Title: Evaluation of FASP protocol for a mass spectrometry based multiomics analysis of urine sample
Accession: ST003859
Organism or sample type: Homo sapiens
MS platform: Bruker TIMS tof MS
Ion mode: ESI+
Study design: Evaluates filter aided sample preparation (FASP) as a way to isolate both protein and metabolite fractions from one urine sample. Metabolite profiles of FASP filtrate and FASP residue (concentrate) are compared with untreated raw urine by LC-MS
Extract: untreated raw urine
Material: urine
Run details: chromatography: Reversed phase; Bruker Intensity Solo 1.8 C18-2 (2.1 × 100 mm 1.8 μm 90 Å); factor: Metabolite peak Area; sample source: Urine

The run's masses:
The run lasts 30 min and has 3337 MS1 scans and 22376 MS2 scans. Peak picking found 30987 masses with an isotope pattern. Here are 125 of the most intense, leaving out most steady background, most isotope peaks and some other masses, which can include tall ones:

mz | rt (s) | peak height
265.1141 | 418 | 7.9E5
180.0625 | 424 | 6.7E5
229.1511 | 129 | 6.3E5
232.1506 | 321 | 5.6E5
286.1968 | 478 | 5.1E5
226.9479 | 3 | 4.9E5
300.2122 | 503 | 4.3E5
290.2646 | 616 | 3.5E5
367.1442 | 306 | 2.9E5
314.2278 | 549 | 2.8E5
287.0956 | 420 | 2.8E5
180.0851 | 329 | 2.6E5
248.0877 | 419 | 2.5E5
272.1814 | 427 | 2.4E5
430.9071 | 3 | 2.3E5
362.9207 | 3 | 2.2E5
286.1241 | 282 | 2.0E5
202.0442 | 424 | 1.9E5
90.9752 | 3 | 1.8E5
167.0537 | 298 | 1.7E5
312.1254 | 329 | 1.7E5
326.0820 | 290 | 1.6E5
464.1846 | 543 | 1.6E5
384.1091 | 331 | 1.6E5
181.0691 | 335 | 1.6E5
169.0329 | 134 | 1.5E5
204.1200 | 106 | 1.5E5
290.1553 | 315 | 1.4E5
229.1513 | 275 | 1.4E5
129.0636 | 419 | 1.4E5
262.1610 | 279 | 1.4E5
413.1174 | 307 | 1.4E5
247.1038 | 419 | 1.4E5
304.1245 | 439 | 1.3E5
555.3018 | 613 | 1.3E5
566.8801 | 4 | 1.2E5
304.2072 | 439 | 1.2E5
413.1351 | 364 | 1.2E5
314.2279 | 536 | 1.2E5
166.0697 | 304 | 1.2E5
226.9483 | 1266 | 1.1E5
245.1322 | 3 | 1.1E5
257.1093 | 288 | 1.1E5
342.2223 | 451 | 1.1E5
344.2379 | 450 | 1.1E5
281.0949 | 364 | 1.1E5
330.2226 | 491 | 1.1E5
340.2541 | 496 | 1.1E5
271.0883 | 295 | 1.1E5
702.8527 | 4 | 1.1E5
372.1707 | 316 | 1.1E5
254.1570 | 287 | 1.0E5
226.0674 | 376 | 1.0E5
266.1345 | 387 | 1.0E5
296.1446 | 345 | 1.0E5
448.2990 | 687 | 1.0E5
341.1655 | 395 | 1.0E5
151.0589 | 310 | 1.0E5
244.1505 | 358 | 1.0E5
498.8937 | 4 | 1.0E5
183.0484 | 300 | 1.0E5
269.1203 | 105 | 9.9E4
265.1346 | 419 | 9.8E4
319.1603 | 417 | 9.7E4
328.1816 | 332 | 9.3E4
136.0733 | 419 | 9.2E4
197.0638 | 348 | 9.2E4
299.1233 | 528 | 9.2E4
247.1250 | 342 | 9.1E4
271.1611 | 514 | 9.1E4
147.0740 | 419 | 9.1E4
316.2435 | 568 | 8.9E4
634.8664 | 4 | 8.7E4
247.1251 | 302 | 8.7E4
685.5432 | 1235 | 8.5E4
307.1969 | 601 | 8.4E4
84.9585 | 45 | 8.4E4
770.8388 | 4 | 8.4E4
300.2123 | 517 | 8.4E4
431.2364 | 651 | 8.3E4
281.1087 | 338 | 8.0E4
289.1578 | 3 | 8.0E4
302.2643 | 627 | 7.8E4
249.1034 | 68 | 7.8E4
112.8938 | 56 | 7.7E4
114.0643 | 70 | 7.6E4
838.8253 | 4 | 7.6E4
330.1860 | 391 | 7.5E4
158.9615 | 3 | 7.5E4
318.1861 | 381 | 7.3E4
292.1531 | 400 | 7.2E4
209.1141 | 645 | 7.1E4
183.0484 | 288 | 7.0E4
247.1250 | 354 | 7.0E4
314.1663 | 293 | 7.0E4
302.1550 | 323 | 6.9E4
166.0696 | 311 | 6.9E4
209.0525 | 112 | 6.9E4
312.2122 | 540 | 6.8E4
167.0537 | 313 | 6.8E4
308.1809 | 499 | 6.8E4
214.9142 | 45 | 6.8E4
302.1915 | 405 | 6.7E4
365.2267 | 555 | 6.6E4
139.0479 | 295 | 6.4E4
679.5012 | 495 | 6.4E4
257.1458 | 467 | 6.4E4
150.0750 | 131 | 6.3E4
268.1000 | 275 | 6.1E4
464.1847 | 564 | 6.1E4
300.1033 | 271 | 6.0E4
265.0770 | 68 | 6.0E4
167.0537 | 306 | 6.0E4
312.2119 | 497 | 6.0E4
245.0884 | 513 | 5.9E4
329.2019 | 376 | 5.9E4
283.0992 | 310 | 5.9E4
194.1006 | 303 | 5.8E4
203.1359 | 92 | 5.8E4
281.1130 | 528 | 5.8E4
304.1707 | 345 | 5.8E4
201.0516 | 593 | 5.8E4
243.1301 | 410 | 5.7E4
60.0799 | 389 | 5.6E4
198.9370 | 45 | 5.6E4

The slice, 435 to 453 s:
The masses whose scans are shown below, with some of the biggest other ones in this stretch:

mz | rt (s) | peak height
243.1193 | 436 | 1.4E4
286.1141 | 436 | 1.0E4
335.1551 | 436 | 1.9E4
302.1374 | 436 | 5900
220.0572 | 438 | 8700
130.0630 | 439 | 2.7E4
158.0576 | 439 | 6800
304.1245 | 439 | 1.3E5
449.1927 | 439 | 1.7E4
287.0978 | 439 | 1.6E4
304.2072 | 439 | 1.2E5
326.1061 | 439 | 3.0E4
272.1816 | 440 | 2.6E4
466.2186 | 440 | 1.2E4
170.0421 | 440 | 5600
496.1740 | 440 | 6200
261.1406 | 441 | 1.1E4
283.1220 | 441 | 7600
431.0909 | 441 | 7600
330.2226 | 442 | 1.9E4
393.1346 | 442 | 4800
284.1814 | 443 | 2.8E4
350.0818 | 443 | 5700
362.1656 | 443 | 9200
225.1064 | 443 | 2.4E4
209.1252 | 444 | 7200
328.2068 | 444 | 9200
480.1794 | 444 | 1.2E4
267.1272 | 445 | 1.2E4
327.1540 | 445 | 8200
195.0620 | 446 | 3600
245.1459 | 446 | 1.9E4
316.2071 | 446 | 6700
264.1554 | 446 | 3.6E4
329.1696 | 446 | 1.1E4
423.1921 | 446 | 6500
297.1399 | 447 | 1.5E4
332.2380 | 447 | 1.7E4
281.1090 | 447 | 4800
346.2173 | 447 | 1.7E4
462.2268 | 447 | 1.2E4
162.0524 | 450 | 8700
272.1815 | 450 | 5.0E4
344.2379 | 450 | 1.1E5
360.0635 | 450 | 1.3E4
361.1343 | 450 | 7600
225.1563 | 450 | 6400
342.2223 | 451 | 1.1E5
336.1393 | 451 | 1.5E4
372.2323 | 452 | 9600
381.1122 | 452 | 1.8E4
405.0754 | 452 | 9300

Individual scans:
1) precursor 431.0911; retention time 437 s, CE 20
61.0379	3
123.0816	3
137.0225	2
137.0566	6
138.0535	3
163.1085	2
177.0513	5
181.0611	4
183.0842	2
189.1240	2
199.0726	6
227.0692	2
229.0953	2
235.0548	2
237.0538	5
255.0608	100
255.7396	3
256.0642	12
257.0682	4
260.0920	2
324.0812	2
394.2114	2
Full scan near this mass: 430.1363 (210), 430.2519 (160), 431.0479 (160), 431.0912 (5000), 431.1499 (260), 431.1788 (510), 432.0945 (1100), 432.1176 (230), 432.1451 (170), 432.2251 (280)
Likely formula C21H18O10 ([M+H]+, ion C21H19O10+).
Assigned peaks:
- m/z 255.0608 C15H11O4+ loss of C6H8O6
- m/z 237.0538 C15H9O3+ loss of C6H10O7
- m/z 199.0726 C13H11O2+
Ranked candidates for C21H18O10 [M+H]+:
- daidzein-7-o-glucuronide, O=C(O)C1OC(Oc2ccc3c(=O)c(-c4ccc(O)cc4)coc3c2)C(O)C(O)C1O 49%
- Daidzein 4'-O-glucuronide, O=C(O)C1OC(Oc2ccc(-c3coc4cc(O)ccc4c3=O)cc2)C(O)C(O)C1O 6%
- none of these 45%

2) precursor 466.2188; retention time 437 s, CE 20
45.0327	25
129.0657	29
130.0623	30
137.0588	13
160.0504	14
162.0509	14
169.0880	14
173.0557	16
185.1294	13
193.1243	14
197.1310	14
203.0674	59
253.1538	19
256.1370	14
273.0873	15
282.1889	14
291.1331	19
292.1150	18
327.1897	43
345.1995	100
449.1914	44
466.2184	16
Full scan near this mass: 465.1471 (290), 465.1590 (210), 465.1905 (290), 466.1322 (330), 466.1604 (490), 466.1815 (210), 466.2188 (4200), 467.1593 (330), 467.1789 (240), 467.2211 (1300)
Precursor loses NH3 to 449.1914. Tentative formulas, best first: C19H36N3O8S+ 0.55; C22H32N3O8+ 0.11. Assuming C19H36N3O8S+: peaks explained: 449.1914 C19H33N2O8S+, 345.1995 C16H29N2O6+, 292.1150 C10H18N3O7+, 291.1331 C12H23N2O4S+, 273.0873 C11H17N2O4S+, 197.1310 C15H17+, 193.1243 C9H21O2S+, 173.0557 C6H9N2O4+, 162.0509 C4H8N3O4+, 160.0504 C8H6N3O+, 137.0588 C8H9O2+, 129.0657 C5H9N2O2+, 45.0327 C2H5O+.

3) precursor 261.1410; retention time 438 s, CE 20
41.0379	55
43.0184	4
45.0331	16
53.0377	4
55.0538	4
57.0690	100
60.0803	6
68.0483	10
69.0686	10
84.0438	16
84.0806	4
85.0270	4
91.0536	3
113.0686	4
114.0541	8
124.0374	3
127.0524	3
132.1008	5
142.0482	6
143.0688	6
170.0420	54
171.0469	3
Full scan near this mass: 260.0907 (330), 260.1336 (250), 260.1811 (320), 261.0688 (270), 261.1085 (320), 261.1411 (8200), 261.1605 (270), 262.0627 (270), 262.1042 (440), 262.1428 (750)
Tentatively 5-amino-2-[(2-butoxyacetyl)amino]-5-oxopentanoic acid, CCCCOCC(=O)NC(CCC(N)=O)C(=O)O (C11H20N2O5, [M+H]+).
Assigned peaks:
- m/z 143.0688 C7H11O3+ loss of C4H10N2O2
- m/z 142.0482 C6H8NO3+ loss of C5H13NO2
- m/z 132.1008 C6H14NO2+ loss of C5H7NO3
- m/z 114.0541 C5H8NO2+ loss of C6H13NO3
- m/z 85.0270 C4H5O2+ loss of C7H16N2O3
- m/z 84.0438 C4H6NO+ loss of C7H15NO4
- m/z 69.0686 C5H9+ loss of C6H12N2O5
- m/z 68.0483 C4H6N+ loss of C7H15NO5
- m/z 60.0803 C3H10N+
- m/z 57.0690 C4H9+
- m/z 55.0538 C4H7+
- m/z 45.0331 C2H5O+
- m/z 41.0379 C3H5+
Ranked candidates for C11H20N2O5 [M+H]+:
- 5-amino-2-[(2-butoxyacetyl)amino]-5-oxopentanoic acid, CCCCOCC(=O)NC(CCC(N)=O)C(=O)O 60%
- none of these 40%

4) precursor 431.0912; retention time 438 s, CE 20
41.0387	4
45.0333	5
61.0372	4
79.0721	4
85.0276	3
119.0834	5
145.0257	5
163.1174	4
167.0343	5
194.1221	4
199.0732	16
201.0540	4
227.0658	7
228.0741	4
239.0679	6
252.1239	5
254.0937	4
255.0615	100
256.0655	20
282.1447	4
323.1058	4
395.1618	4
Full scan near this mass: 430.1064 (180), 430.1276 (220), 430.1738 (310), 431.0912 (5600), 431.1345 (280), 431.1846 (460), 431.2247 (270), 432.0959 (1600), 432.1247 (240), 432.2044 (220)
Ion formula probably C21H19O10+. This scan alone may not settle the call.
Assigned peaks:
- m/z 255.0615 C15H11O4+ loss of C6H8O6
- m/z 239.0679 C15H11O3+ loss of C6H8O7
- m/z 199.0732 C13H11O2+
- m/z 167.0343 C8H7O4+
- m/z 119.0834 C9H11+
- m/z 45.0333 C2H5O+
- m/z 41.0387 C3H5+

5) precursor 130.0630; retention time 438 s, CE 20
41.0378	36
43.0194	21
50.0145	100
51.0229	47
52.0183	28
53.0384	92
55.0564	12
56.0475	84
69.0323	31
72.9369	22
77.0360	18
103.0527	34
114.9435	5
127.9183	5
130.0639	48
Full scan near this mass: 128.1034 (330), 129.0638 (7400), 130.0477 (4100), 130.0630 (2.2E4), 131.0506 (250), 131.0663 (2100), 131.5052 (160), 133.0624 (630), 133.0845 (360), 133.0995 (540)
Ion formula C9H8N+; adduct and structure open.
Assigned peaks:
- m/z 130.0639 C9H8N+ (precursor)
- m/z 103.0527 C8H7+ loss of HCN
- m/z 53.0384 C4H5+ loss of C5H3N
- m/z 51.0229 C4H3+ loss of C5H5N
- m/z 41.0378 C3H5+ loss of C6H3N

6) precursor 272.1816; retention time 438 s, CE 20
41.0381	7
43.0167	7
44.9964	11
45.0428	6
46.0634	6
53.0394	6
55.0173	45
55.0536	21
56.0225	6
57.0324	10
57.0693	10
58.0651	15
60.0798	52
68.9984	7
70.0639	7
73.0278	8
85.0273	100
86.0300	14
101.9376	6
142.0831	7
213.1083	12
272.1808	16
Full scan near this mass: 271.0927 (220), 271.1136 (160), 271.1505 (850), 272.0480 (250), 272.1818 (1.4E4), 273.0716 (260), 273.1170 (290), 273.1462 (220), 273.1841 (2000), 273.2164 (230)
Ion formula probably C14H26NO4+. Likely class: Fatty Acyls.
Assigned peaks:
- m/z 85.0273 C4H5O2+ loss of C10H21NO2
- m/z 73.0278 C3H5O2+ loss of C11H21NO2
- m/z 70.0639 C4H8N+
- m/z 68.9984 C3HO2+
- m/z 60.0798 C3H10N+
- m/z 58.0651 C3H8N+
- m/z 57.0693 C4H9+
- m/z 57.0324 C3H5O+
- m/z 55.0536 C4H7+
- m/z 55.0173 C3H3O+
- m/z 53.0394 C4H5+
- m/z 46.0634 C2H8N+
- m/z 44.9964 CHO2+
- m/z 43.0167 C2H3O+
- m/z 41.0381 C3H5+

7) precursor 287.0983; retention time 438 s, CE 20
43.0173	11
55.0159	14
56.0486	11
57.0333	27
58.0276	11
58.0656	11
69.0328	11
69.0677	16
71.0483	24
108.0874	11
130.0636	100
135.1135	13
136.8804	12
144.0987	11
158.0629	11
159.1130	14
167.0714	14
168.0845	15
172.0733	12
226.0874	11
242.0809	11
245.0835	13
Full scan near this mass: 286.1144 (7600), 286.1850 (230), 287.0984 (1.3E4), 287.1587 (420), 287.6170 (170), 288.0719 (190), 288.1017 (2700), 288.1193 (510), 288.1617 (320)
Tentatively Phenylacetylglutamine, NC(=O)CCC(NC(=O)Cc1ccccc1)C(=O)O (C13H16N2O4, [M+Na]+). This spectrum alone may not be enough to confirm it.
Assigned peaks:
- m/z 71.0483 C4H7O+
- m/z 69.0677 C5H9+
- m/z 69.0328 C4H5O+
- m/z 58.0656 C3H8N+
- m/z 58.0276 C2H4NO+
- m/z 57.0333 C3H5O+
- m/z 56.0486 C3H6N+
- m/z 43.0173 C2H3O+
Ranked candidates for C13H16N2O4 [M+Na]+:
- Phenylacetylglutamine, NC(=O)CCC(NC(=O)Cc1ccccc1)C(=O)O 52%
- none of these 48%

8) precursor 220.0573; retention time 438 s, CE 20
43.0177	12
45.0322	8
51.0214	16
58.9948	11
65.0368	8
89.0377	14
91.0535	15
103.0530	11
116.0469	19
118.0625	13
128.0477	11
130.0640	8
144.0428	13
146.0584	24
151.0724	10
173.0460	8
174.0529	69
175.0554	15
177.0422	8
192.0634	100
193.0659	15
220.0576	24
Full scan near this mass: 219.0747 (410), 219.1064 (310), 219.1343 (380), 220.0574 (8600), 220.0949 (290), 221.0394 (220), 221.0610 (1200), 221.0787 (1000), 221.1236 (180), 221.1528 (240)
Ion formula C11H10NO4+; adduct and structure open. This scan alone may not settle the call.
Assigned peaks:
- m/z 220.0576 C11H10NO4+ (precursor)
- m/z 192.0634 C10H10NO3+ loss of CO
- m/z 174.0529 C10H8NO2+ loss of CH2O2
- m/z 146.0584 C9H8NO+ loss of C2H2O3
- m/z 144.0428 C9H6NO+ loss of C2H4O3
- m/z 130.0640 C9H8N+ loss of C2H2O4
- m/z 128.0477 C9H6N+ loss of C2H4O4
- m/z 103.0530 C8H7+ loss of C3H3NO4
- m/z 91.0535 C7H7+ loss of C4H3NO4
- m/z 89.0377 C7H5+ loss of C4H5NO4
- m/z 65.0368 C5H5+ loss of C6H5NO4
- m/z 51.0214 C4H3+ loss of C7H7NO4
- m/z 45.0322 C2H5O+ loss of C9H5NO3
- m/z 43.0177 C2H3O+ loss of C9H7NO3

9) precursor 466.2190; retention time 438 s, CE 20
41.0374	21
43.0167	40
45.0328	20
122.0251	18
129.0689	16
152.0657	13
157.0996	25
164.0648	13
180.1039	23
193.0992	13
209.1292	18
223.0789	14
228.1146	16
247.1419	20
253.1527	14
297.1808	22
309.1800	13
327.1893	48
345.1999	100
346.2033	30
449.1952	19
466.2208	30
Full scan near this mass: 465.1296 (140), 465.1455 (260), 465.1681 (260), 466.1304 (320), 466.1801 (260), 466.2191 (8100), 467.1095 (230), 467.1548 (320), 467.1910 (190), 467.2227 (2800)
Precursor loses NH3 to 449.1952. Tentative formulas, best first: C19H36N3O8S+ 0.52; C22H37NNaO6S+ 0.12. Assuming C19H36N3O8S+: assigned ions: 449.1952 C19H33N2O8S+, 345.1999 C16H29N2O6+, 253.1527 C13H21N2O3+, 247.1419 C14H19N2O2+, 180.1039 C7H18NO2S+, 164.0648 C4H10N3O4+, 157.0996 C12H13+, 152.0657 C3H10N3O4+, 129.0689 C10H9+, 122.0251 C3H8NO2S+, 45.0328 C2H5O+, 43.0167 C2H3O+, 41.0374 C3H5+.

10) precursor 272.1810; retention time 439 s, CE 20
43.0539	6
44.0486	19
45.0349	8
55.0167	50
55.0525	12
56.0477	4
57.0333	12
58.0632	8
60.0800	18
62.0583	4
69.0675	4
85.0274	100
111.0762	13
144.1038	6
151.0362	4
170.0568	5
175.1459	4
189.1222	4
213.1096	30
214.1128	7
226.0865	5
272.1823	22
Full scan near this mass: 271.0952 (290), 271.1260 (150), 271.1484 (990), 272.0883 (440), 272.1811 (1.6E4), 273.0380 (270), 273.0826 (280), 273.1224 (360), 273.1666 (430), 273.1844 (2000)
A weak lead: CAR 7:1, C14H25NO4, [M+H]+. This scan alone may not settle the call.
Assigned peaks:
- m/z 272.1823 C14H26NO4+ (precursor)
- m/z 213.1096 C11H17O4+ loss of C3H9N
- m/z 175.1459 C13H19+
- m/z 85.0274 C4H5O2+ loss of C10H21NO2
- m/z 62.0583 C2H8NO+
- m/z 60.0800 C3H10N+
- m/z 58.0632 C3H8N+
- m/z 57.0333 C3H5O+
- m/z 56.0477 C3H6N+
- m/z 55.0525 C4H7+
- m/z 55.0167 C3H3O+
- m/z 45.0349 C2H5O+
- m/z 44.0486 C2H6N+
- m/z 43.0539 C3H7+

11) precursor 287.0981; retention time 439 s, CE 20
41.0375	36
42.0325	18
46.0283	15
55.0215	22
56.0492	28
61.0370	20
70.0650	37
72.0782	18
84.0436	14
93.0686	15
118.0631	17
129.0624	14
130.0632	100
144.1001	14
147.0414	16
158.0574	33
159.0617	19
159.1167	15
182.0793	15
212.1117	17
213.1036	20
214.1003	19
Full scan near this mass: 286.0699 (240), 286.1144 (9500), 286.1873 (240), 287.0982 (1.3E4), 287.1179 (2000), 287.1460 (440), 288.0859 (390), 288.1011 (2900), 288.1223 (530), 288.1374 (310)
Ion formula probably C13H16N2NaO4+. This spectrum alone may not be enough to confirm it.
Assigned peaks:
- m/z 213.1036 C13H13N2O+
- m/z 159.1167 C12H15+ loss of CHN2NaO4
- m/z 159.0617 C5H12NaO4+ loss of C8H4N2
- m/z 158.0574 C8H9NNaO+ loss of C5H7NO3
- m/z 144.1001 C7H14NO2+ loss of C6H2NNaO2
- m/z 129.0624 C3H10N2NaO2+ loss of C10H6O2
- m/z 84.0436 C4H6NO+
- m/z 70.0650 C4H8N+
- m/z 56.0492 C3H6N+
- m/z 46.0283 CH4NO+
- m/z 42.0325 C2H4N+
- m/z 41.0375 C3H5+
Ranked candidates for C13H16N2O4 [M+Na]+:
- Phenylacetylglutamine, NC(=O)CCC(NC(=O)Cc1ccccc1)C(=O)O 46%
- none of these 54%

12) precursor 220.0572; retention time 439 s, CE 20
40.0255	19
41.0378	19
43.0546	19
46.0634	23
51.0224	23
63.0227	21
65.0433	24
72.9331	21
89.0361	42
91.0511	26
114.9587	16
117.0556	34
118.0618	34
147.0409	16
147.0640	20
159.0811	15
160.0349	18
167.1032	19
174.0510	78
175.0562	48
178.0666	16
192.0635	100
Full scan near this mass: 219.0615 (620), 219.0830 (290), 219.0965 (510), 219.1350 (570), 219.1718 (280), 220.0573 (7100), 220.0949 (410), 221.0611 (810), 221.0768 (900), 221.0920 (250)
Ion formula probably C11H10NO4+. Much of the strong signal is not assigned to this ion.

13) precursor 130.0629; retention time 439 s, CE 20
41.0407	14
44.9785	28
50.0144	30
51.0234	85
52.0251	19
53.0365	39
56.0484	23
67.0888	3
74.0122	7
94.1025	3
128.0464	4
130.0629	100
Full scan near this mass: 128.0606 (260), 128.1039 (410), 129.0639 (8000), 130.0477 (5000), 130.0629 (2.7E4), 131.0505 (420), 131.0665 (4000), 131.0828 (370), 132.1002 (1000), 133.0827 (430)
Elutes with scan 7, whose fragments include this mass, so it may be a piece broken off in the ion source. Going by this scan only: Ion formula C9H8N+; adduct and structure open. This scan alone may not settle the call.
Assigned peaks:
- m/z 130.0629 C9H8N+ (precursor)
- m/z 53.0365 C4H5+ loss of C5H3N
- m/z 51.0234 C4H3+ loss of C5H5N

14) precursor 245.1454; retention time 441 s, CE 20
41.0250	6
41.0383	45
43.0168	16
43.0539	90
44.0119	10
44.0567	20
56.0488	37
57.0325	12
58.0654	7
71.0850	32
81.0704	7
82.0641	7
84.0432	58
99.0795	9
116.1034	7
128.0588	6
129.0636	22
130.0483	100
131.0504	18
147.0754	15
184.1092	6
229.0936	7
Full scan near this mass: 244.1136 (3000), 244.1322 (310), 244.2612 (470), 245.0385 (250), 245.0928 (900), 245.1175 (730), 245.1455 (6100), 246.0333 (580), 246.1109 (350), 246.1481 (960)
Likely formula C11H20N2O4 ([M+H]+, ion C11H21N2O4+). Likely class: Carboxylic acids and derivatives.
Assigned peaks:
- m/z 147.0754 C5H11N2O3+ loss of C6H10O
- m/z 130.0483 C5H8NO3+ loss of C6H13NO
- m/z 129.0636 C5H9N2O2+ loss of C6H12O2
- m/z 99.0795 C6H11O+ loss of C5H10N2O3
- m/z 84.0432 C4H6NO+ loss of C7H15NO3
- m/z 82.0641 C5H8N+ loss of C6H13NO4
- m/z 81.0704 C6H9+ loss of C5H12N2O4
- m/z 71.0850 C5H11+ loss of C6H10N2O4
- m/z 58.0654 C3H8N+ loss of C8H13NO4
- m/z 57.0325 C3H5O+ loss of C8H16N2O3
- m/z 56.0488 C3H6N+ loss of C8H15NO4
- m/z 44.0119 CH2NO+
- m/z 43.0539 C3H7+
- m/z 43.0168 C2H3O+
- m/z 41.0383 C3H5+

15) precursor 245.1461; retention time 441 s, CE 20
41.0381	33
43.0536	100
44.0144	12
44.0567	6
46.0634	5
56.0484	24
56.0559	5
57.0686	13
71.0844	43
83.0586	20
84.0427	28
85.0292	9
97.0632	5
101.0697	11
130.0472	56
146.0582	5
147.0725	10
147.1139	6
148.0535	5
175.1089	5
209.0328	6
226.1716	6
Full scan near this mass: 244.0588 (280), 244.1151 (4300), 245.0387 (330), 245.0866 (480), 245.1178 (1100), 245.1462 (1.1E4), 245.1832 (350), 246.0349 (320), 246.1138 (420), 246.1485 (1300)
Likely formula C11H20N2O4 ([M+H]+, ion C11H21N2O4+).
Assigned peaks:
- m/z 175.1089 C7H15N2O3+ loss of C4H6O
- m/z 147.1139 C6H15N2O2+ loss of C5H6O2
- m/z 146.0582 C9H8NO+
- m/z 101.0697 C4H9N2O+ loss of C7H12O3
- m/z 97.0632 C6H9O+ loss of C5H12N2O3
- m/z 85.0292 C4H5O2+ loss of C7H16N2O2
- m/z 84.0427 C4H6NO+ loss of C7H15NO3
- m/z 83.0586 C4H7N2+ loss of C7H14O4
- m/z 71.0844 C5H11+ loss of C6H10N2O4
- m/z 57.0686 C4H9+ loss of C7H12N2O4
- m/z 56.0484 C3H6N+ loss of C8H15NO4
- m/z 46.0634 C2H8N+ loss of C9H13NO4
- m/z 44.0144 CH2NO+
- m/z 43.0536 C3H7+
- m/z 41.0381 C3H5+

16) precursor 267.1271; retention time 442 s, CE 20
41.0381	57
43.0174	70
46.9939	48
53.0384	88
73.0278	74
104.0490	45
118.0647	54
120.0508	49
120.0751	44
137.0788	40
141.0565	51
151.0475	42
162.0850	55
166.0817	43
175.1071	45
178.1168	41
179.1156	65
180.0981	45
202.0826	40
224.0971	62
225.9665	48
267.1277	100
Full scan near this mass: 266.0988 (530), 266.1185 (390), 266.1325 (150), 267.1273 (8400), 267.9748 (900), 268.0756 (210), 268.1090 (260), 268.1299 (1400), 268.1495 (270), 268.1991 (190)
Likely formula C11H20N2O4 ([M+Na]+, ion C11H20N2NaO4+). This ion alone may not settle the call.
Assigned peaks:
- m/z 267.1277 C11H20N2NaO4+ (precursor)
- m/z 180.0981 C8H15NNaO2+ loss of C3H5NO2
- m/z 166.0817 C7H13NNaO2+ loss of C4H7NO2
- m/z 151.0475 C5H8N2NaO2+ loss of C6H12O2
- m/z 137.0788 C5H13O4+ loss of C6H7N2Na
- m/z 118.0647 C8H8N+
- m/z 104.0490 C7H6N+
- m/z 73.0278 C3H5O2+ loss of C8H15N2NaO2
- m/z 53.0384 C4H5+
- m/z 43.0174 C2H3O+
- m/z 41.0381 C3H5+

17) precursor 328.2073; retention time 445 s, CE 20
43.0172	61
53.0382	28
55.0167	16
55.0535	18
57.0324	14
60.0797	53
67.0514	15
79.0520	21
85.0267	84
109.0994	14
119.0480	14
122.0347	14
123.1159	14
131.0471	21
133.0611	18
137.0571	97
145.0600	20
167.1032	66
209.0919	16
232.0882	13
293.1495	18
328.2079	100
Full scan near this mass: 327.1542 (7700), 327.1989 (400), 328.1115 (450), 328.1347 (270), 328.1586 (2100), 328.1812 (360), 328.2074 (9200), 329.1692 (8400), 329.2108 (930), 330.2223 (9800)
Ion formula probably C17H30NO5+. This scan alone may not settle the call.
Assigned peaks:
- m/z 328.2079 C17H30NO5+ (precursor)
- m/z 137.0571 C8H9O2+ loss of C9H21NO3
- m/z 131.0471 C9H7O+
- m/z 123.1159 C9H15+
- m/z 119.0480 C8H7O+
- m/z 109.0994 C8H13+
- m/z 85.0267 C4H5O2+
- m/z 79.0520 C6H7+
- m/z 60.0797 C3H10N+
- m/z 57.0324 C3H5O+
- m/z 55.0535 C4H7+
- m/z 55.0167 C3H3O+
- m/z 53.0382 C4H5+
- m/z 43.0172 C2H3O+

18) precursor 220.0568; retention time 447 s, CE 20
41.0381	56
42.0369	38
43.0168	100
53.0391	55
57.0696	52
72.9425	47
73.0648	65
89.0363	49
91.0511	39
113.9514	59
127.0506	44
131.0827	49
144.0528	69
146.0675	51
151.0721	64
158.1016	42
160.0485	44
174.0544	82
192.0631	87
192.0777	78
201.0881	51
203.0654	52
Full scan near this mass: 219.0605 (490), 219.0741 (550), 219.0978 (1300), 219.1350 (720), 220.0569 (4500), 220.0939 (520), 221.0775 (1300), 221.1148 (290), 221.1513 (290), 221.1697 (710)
Ion formula C11H10NO4+; adduct and structure open. This scan alone may not settle the call. Much of the strong signal is not assigned to this ion.

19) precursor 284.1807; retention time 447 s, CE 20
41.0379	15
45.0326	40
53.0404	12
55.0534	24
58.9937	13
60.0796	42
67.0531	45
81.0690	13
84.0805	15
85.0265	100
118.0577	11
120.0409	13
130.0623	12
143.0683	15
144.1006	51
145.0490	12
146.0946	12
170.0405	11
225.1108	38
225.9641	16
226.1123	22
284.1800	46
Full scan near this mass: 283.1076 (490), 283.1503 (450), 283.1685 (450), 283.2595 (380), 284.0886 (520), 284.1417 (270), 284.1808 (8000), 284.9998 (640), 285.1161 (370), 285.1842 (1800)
Ion formula C15H26NO4+; adduct and structure open. This scan alone may not settle the call.
Assigned peaks:
- m/z 225.1108 C12H17O4+ loss of C3H9N
- m/z 146.0946 C10H12N+
- m/z 145.0490 C6H9O4+ loss of C9H17N
- m/z 144.1006 C7H14NO2+ loss of C8H12O2
- m/z 143.0683 C7H11O3+ loss of C8H15NO
- m/z 85.0265 C4H5O2+ loss of C11H21NO2
- m/z 84.0805 C5H10N+
- m/z 81.0690 C6H9+
- m/z 67.0531 C5H7+
- m/z 60.0796 C3H10N+
- m/z 55.0534 C4H7+
- m/z 45.0326 C2H5O+
- m/z 41.0379 C3H5+

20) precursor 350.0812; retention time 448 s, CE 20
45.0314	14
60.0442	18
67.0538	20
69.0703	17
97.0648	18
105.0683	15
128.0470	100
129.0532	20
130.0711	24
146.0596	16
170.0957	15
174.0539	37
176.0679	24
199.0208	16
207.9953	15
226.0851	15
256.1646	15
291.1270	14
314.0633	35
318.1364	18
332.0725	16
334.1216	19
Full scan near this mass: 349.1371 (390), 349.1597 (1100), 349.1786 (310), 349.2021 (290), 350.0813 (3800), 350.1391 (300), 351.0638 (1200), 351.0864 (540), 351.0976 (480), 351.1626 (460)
Likely formula C16H15NO8 ([M+H]+, ion C16H16NO8+). This scan alone may not settle the call.
Assigned peaks:
- m/z 332.0725 C16H14NO7+ loss of H2O
- m/z 314.0633 C16H12NO6+ loss of 2 H2O
- m/z 226.0851 C14H12NO2+ loss of C2H4O6
- m/z 199.0208 C8H7O6+ loss of C8H9NO2
- m/z 176.0679 C10H10NO2+ loss of C6H6O6
- m/z 174.0539 C10H8NO2+ loss of C6H8O6
- m/z 170.0957 C12H12N+ loss of C4H4O8
- m/z 146.0596 C9H8NO+
- m/z 105.0683 C8H9+
- m/z 97.0648 C6H9O+
- m/z 69.0703 C5H9+
- m/z 67.0538 C5H7+
- m/z 60.0442 C2H6NO+
- m/z 45.0314 C2H5O+

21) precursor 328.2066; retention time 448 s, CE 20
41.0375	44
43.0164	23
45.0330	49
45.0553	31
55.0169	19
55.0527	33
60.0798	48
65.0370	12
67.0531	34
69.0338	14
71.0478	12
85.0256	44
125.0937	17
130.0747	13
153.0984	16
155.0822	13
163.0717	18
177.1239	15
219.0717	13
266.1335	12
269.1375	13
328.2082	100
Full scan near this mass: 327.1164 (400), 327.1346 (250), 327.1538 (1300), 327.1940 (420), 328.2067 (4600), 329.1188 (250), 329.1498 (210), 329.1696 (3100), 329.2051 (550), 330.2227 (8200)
Ion formula probably C17H30NO5+. This scan alone may not settle the call.
Assigned peaks:
- m/z 328.2082 C17H30NO5+ (precursor)
- m/z 269.1375 C14H21O5+ loss of C3H9N
- m/z 125.0937 C8H13O+
- m/z 71.0478 C4H7O+
- m/z 69.0338 C4H5O+
- m/z 67.0531 C5H7+
- m/z 65.0370 C5H5+
- m/z 60.0798 C3H10N+
- m/z 55.0527 C4H7+
- m/z 55.0169 C3H3O+
- m/z 45.0330 C2H5O+
- m/z 43.0164 C2H3O+
- m/z 41.0375 C3H5+

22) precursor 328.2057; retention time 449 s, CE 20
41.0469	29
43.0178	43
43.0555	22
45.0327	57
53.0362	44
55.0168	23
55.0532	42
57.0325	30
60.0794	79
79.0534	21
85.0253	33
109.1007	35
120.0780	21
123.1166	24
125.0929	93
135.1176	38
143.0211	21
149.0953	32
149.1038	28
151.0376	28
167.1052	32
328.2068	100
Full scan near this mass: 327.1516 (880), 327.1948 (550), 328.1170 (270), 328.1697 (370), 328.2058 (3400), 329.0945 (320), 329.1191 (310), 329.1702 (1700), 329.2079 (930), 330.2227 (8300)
Ion formula probably C17H30NO5+. This scan alone may not settle the call.
Assigned peaks:
- m/z 328.2068 C17H30NO5+ (precursor)
- m/z 167.1052 C10H15O2+ loss of C7H15NO3
- m/z 151.0376 C8H7O3+
- m/z 149.0953 C10H13O+ loss of C7H17NO4
- m/z 135.1176 C10H15+ loss of C7H15NO5
- m/z 123.1166 C9H15+
- m/z 109.1007 C8H13+
- m/z 79.0534 C6H7+
- m/z 60.0794 C3H10N+
- m/z 57.0325 C3H5O+
- m/z 55.0532 C4H7+
- m/z 55.0168 C3H3O+
- m/z 45.0327 C2H5O+
- m/z 43.0555 C3H7+
- m/z 43.0178 C2H3O+

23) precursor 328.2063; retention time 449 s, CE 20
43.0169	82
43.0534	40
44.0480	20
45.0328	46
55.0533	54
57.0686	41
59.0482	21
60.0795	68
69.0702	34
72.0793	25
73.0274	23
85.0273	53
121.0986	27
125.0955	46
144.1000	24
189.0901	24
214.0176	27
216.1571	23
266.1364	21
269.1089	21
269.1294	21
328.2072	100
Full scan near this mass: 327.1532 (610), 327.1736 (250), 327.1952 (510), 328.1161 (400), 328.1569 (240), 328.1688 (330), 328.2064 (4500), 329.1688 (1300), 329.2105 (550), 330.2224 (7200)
Ion formula probably C17H30NO5+. This scan alone may not settle the call.
Assigned peaks:
- m/z 328.2072 C17H30NO5+ (precursor)
- m/z 266.1364 C14H20NO4+
- m/z 216.1571 C11H22NO3+ loss of C6H8O2
- m/z 144.1000 C7H14NO2+ loss of C10H16O3
- m/z 125.0955 C8H13O+
- m/z 121.0986 C9H13+
- m/z 85.0273 C4H5O2+
- m/z 73.0274 C3H5O2+
- m/z 72.0793 C4H10N+
- m/z 69.0702 C5H9+
- m/z 60.0795 C3H10N+
- m/z 59.0482 C3H7O+
- m/z 57.0686 C4H9+
- m/z 55.0533 C4H7+
- m/z 45.0328 C2H5O+
- m/z 44.0480 C2H6N+
- m/z 43.0534 C3H7+
- m/z 43.0169 C2H3O+

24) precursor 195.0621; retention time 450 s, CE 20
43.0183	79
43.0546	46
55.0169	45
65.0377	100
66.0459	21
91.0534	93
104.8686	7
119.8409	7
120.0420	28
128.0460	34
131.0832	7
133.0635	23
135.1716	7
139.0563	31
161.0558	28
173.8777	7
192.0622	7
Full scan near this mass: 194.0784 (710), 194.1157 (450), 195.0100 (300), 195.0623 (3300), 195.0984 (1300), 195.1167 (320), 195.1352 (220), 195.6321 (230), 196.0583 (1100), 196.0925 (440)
Ion formula probably C10H11O4+. May be an in-source fragment.
Assigned peaks:
- m/z 133.0635 C9H9O+ loss of CH2O3
- m/z 91.0534 C7H7+ loss of C3H4O4
- m/z 65.0377 C5H5+ loss of C5H6O4
- m/z 55.0169 C3H3O+ loss of C7H8O3
- m/z 43.0546 C3H7+ loss of C7H4O4
- m/z 43.0183 C2H3O+ loss of C8H8O3

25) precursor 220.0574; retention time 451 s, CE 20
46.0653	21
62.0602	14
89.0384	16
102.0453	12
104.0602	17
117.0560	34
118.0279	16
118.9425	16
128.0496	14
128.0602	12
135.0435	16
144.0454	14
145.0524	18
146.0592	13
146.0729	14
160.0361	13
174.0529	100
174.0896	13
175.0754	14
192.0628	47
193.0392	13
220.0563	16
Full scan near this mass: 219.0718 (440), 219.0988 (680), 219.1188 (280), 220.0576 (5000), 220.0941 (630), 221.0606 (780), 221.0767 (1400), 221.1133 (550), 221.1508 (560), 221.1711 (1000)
Ion formula C11H10NO4+; adduct and structure open. This scan alone may not settle the call.
Assigned peaks:
- m/z 192.0628 C10H10NO3+ loss of CO
- m/z 174.0529 C10H8NO2+ loss of CH2O2
- m/z 146.0592 C9H8NO+ loss of C2H2O3
- m/z 144.0454 C9H6NO+ loss of C2H4O3
- m/z 135.0435 C8H7O2+ loss of C3H3NO2
- m/z 128.0496 C9H6N+ loss of C2H4O4
- m/z 118.0279 C7H4NO+ loss of C4H6O3
- m/z 89.0384 C7H5+ loss of C4H5NO4

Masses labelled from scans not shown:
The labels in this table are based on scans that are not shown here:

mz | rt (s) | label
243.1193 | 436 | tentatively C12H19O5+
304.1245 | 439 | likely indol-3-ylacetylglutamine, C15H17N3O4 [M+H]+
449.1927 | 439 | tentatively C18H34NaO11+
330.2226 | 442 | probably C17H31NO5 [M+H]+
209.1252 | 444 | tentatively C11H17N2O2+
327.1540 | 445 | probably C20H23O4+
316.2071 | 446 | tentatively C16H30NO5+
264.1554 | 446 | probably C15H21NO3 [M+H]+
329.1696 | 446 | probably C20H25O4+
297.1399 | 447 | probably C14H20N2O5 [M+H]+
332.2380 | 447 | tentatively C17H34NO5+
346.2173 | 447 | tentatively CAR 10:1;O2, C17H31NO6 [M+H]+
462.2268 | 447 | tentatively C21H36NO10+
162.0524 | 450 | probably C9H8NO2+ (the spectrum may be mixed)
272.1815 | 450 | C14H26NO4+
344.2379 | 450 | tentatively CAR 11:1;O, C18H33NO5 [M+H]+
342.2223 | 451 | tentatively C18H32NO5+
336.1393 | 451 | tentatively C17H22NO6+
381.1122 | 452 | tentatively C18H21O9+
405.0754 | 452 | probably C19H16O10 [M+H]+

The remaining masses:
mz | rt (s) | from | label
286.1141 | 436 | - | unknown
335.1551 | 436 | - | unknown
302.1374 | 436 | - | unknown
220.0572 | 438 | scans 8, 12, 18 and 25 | probably C11H10NO4+
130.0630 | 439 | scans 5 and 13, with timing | C9H8N+, probably an in-source fragment of the molecule that gives 287.0978 (tentatively Phenylacetylglutamine)
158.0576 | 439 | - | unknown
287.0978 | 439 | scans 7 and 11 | tentatively Phenylacetylglutamine, C13H16N2O4 [M+Na]+
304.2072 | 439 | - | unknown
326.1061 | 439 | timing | probably [M+Na]+ of the molecule that gives 304.1245 (likely indol-3-ylacetylglutamine)
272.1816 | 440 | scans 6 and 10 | tentatively CAR 7:1, C14H25NO4 [M+H]+
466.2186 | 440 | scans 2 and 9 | unknown
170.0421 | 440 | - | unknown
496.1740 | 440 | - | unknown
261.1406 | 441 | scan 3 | tentatively 5-amino-2-[(2-butoxyacetyl)amino]-5-oxopentanoic acid, C11H20N2O5 [M+H]+
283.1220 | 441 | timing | probably [M+Na]+ of the molecule that gives 261.1406 (C11H20N2O5)
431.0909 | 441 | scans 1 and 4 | probably C21H18O10 [M+H]+
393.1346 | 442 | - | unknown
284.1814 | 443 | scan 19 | probably C15H26NO4+
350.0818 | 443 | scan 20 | probably C16H15NO8 [M+H]+
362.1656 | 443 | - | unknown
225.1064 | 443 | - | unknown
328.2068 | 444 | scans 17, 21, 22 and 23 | tentatively C17H30NO5+
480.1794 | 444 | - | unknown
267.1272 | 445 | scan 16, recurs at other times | probably C11H20N2O4 [M+Na]+ (perhaps background, or a peak's tail)
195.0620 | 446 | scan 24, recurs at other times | tentatively C10H11O4+ (perhaps background, or a peak's tail)
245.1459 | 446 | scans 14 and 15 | probably C11H20N2O4 [M+H]+
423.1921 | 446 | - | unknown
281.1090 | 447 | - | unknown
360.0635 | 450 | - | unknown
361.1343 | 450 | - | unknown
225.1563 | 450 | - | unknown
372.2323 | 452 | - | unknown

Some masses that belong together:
- At 439 s, 2 masses probably come from one molecule, likely indol-3-ylacetylglutamine (C15H17N3O4): 304.1245 [M+H]+ and 326.1061 [M+Na]+.
- At 439 s, 2 masses probably come from one molecule, tentatively Phenylacetylglutamine (C13H16N2O4): 287.0978 [M+Na]+ and 130.0630 fragment.
- At 441 s, 2 masses probably come from one molecule, tentatively 5-amino-2-[(2-butoxyacetyl)amino]-5-oxopentanoic acid (C11H20N2O5): 261.1406 [M+H]+ and 283.1220 [M+Na]+.